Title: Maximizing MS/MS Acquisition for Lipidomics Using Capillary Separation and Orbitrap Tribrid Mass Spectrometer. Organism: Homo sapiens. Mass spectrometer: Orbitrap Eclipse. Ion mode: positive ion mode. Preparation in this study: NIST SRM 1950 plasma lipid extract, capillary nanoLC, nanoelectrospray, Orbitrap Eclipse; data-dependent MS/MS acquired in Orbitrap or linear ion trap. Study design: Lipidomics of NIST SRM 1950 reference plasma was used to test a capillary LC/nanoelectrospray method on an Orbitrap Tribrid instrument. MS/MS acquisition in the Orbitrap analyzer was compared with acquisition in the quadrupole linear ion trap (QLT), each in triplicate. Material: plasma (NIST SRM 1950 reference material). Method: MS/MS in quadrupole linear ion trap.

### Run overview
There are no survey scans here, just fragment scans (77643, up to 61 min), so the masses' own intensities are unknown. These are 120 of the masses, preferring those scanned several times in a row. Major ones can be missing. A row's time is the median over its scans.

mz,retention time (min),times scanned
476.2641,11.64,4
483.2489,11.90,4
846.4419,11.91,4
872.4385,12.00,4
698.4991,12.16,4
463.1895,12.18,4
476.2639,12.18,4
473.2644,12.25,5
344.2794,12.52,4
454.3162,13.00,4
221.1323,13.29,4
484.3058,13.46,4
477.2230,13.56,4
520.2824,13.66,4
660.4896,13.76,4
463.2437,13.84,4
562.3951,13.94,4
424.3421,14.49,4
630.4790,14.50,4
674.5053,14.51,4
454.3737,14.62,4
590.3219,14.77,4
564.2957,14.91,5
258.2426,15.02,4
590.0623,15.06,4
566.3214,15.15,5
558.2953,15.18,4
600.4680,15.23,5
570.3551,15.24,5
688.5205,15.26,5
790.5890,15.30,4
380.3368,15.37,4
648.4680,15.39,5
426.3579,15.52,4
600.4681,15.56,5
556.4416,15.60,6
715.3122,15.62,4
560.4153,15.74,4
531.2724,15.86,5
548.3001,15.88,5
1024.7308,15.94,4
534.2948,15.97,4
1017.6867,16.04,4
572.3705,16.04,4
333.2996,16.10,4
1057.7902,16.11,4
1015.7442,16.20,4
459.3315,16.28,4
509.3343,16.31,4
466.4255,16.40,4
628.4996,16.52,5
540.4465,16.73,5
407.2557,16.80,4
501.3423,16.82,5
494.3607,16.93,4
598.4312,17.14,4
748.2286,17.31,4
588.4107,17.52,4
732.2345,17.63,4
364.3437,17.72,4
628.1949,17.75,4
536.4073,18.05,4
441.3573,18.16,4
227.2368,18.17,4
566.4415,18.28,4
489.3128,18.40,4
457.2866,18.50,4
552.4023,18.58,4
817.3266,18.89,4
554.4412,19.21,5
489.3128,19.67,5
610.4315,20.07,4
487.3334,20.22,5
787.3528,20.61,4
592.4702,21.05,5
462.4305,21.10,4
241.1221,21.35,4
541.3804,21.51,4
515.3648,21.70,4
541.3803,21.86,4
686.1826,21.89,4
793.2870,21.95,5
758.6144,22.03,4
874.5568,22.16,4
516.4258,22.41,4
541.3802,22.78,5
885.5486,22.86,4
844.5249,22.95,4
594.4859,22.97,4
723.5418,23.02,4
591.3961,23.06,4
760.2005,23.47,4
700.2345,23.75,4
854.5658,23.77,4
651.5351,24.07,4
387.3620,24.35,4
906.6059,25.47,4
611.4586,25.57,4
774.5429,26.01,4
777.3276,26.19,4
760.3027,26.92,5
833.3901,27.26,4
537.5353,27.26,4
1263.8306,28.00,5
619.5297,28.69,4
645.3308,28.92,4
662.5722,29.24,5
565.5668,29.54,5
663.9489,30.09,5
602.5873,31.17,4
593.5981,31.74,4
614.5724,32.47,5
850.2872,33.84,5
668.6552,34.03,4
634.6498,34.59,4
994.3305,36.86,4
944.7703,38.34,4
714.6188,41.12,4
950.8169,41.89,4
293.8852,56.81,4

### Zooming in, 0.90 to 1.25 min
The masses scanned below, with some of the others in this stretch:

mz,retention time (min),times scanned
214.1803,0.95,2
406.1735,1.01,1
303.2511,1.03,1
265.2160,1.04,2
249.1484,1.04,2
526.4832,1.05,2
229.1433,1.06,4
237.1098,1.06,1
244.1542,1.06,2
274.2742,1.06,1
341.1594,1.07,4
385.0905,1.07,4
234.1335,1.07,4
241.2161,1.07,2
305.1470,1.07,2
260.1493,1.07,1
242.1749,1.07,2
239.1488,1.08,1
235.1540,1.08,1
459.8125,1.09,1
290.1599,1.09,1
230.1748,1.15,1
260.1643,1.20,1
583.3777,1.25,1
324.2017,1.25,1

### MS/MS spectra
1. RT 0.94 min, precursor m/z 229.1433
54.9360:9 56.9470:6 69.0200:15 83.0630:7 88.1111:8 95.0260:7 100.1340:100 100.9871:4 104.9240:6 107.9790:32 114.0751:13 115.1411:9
Ion formula probably C12H21O4+. Another ion of the same compound would help confirm this. Much of the strong signal is not assigned to this ion.

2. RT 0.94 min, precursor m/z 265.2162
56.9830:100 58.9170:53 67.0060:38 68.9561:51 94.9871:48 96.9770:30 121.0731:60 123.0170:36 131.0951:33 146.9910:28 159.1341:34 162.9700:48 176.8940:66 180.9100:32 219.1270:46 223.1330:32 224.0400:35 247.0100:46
No annotation.

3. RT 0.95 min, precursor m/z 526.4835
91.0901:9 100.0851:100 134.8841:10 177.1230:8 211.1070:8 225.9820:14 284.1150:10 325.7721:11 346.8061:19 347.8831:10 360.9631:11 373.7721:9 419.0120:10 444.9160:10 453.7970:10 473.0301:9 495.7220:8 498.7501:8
Ion formula probably C32H64NO4+. This scan alone may not settle the call. Much of the strong signal is not assigned to this ion.

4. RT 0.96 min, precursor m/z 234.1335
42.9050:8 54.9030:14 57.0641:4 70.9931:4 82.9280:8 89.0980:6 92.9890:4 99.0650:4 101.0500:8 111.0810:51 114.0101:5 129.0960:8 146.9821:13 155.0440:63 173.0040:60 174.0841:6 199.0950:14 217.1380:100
Ion formula probably C10H20NO5+. Another ion of the same compound would help confirm this. Much of the strong signal is not assigned to this ion.

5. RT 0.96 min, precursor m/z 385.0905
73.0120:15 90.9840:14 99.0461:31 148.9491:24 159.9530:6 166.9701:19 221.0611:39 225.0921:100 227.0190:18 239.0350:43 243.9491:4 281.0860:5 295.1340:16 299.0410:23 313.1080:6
Reads as siloxane background ion. This scan alone may not settle the call. Estimated probability 0.93.

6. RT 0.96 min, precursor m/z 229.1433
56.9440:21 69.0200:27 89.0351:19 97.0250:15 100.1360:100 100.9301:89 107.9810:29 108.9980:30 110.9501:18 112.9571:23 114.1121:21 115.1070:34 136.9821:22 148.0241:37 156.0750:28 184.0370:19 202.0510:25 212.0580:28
Ion formula probably C12H21O4+. Another ion of the same compound would help confirm this. Much of the strong signal is not assigned to this ion.

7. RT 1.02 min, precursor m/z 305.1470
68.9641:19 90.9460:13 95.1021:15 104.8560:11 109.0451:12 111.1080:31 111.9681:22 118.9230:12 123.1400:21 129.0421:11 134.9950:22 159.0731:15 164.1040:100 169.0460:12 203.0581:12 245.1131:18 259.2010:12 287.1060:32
Ion formula probably C14H22N2NaO4+.

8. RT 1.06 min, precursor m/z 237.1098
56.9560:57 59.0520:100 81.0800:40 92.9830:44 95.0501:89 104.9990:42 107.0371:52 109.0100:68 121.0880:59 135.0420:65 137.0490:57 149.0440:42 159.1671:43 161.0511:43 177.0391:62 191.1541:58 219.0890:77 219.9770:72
Unknown.

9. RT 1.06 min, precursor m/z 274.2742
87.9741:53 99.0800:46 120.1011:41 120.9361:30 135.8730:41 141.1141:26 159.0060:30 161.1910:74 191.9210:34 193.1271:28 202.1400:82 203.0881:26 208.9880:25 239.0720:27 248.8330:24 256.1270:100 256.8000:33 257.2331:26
Ion formula probably C16H36NO2+.

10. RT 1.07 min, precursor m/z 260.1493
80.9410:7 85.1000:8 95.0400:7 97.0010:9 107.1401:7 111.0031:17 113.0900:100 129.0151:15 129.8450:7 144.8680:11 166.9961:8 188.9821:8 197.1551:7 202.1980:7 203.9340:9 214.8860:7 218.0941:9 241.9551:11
Ion formula probably C12H22NO5+. Much of the strong signal is not assigned to this ion.

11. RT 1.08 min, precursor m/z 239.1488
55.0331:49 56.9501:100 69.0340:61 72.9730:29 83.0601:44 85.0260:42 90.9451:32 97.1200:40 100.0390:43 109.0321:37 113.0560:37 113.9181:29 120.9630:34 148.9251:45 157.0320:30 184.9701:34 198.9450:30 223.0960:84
No annotation.

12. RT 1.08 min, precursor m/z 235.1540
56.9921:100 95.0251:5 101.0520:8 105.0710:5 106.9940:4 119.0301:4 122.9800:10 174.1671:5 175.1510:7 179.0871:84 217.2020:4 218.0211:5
The ion is C11H23O5+. This scan alone may not settle the call.

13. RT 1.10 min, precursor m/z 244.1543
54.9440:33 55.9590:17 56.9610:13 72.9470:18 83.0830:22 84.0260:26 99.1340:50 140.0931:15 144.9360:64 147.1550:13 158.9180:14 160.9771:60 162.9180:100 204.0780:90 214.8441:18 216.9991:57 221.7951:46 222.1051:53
Ion formula probably C12H22NO4+. Much of the strong signal is not assigned to this ion.

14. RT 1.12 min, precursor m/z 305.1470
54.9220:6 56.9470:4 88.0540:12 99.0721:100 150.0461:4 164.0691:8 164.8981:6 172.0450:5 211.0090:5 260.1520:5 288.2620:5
Ion formula probably C14H22N2NaO4+. Another ion of the same compound would help confirm this. Much of the strong signal is not assigned to this ion.

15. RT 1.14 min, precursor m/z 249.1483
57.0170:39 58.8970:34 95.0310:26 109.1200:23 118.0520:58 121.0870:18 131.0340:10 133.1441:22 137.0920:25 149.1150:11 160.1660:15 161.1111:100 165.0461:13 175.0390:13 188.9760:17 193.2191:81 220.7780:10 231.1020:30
Ion formula probably C15H21O3+. Much of the strong signal is not assigned to this ion.

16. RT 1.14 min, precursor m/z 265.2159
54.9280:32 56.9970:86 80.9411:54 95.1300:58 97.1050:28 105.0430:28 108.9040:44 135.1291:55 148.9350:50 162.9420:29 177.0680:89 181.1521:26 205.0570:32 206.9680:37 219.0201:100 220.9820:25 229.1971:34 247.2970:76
Not annotated.

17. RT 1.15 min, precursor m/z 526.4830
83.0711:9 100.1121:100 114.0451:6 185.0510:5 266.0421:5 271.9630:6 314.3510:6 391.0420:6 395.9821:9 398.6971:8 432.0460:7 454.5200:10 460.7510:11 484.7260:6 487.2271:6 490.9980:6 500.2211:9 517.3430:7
Ion formula probably C32H64NO4+. Estimated probability 0.82.
Peak assignments:
- 100.1121 = C6H14N+

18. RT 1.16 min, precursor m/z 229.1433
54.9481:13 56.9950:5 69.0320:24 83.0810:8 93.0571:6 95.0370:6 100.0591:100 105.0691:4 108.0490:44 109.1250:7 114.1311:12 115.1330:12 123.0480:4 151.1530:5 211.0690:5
Ion formula probably C12H21O4+. Another ion of the same compound would help confirm this. Much of the strong signal is not assigned to this ion.

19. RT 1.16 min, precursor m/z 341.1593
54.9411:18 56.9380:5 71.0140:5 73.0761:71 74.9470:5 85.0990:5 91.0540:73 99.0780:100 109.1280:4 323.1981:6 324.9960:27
Not annotated.

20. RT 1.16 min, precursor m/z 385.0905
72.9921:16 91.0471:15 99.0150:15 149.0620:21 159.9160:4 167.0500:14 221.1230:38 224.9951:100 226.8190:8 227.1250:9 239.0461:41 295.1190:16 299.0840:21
Reads as siloxane background ion. This scan alone may not settle the call. Estimated probability 0.93.

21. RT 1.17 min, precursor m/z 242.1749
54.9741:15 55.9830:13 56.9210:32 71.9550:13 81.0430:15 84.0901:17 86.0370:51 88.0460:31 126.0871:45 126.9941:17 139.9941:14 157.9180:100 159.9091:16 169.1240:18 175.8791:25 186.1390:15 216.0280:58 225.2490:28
Ion formula probably C13H24NO3+. Much of the strong signal is not assigned to this ion.

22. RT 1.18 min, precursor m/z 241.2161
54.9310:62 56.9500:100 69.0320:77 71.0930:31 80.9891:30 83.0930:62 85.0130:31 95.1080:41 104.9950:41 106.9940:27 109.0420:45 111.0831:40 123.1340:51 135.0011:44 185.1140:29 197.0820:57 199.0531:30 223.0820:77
Ion formula probably C15H29O2+. Much of the strong signal is not assigned to this ion.

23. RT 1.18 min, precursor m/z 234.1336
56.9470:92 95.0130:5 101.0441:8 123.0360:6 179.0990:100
Ion formula probably C10H20NO5+. Much of the strong signal is not assigned to this ion.

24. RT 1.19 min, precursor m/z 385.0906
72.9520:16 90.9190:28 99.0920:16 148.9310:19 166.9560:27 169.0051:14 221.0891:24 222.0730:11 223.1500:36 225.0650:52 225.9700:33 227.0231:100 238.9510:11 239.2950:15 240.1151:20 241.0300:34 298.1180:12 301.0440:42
Reads as siloxane background ion. This scan alone may not settle the call. Estimated probability 0.93.

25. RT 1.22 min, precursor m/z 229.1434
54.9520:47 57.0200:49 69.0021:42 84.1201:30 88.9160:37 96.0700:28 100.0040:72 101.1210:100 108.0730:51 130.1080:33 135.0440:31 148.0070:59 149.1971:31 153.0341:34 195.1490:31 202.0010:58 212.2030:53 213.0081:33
Ion formula probably C12H21O4+. Another ion of the same compound would help confirm this. Much of the strong signal is not assigned to this ion.

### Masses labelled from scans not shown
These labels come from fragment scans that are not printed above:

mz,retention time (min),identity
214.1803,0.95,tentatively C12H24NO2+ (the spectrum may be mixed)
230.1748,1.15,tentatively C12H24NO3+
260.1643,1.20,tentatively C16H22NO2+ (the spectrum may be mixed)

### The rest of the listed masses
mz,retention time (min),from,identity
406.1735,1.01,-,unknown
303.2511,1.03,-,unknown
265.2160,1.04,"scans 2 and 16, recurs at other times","unknown (perhaps background, or a peak's tail)"
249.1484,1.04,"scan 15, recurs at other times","tentatively C15H21O3+ (the spectrum may be mixed) (perhaps background, or a peak's tail)"
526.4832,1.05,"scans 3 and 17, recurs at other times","tentatively C32H64NO4+ (the spectrum may be mixed) (perhaps background, or a peak's tail)"
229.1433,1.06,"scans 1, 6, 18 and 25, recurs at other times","tentatively C12H21O4+ (the spectrum may be mixed) (perhaps background, or a peak's tail)"
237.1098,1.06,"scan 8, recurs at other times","unknown (perhaps background, or a peak's tail)"
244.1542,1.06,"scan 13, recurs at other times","tentatively C12H22NO4+ (the spectrum may be mixed) (perhaps background, or a peak's tail)"
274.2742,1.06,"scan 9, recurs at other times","tentatively C16H36NO2+ (perhaps background, or a peak's tail)"
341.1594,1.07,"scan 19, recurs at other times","unknown (perhaps background, or a peak's tail)"
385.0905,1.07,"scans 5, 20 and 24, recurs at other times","probably a siloxane background ion (perhaps background, or a peak's tail)"
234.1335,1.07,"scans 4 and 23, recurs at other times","tentatively C10H20NO5+ (the spectrum may be mixed) (perhaps background, or a peak's tail)"
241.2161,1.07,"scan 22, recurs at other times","tentatively C15H29O2+ (the spectrum may be mixed) (perhaps background, or a peak's tail)"
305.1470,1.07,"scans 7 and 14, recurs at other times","tentatively C14H22N2NaO4+ (perhaps background, or a peak's tail)"
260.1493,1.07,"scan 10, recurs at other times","tentatively C12H22NO5+ (the spectrum may be mixed) (perhaps background, or a peak's tail)"
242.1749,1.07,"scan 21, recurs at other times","tentatively C13H24NO3+ (the spectrum may be mixed) (perhaps background, or a peak's tail)"
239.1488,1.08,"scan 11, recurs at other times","unknown (perhaps background, or a peak's tail)"
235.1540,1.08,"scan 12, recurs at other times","probably C11H23O5+ (perhaps background, or a peak's tail)"
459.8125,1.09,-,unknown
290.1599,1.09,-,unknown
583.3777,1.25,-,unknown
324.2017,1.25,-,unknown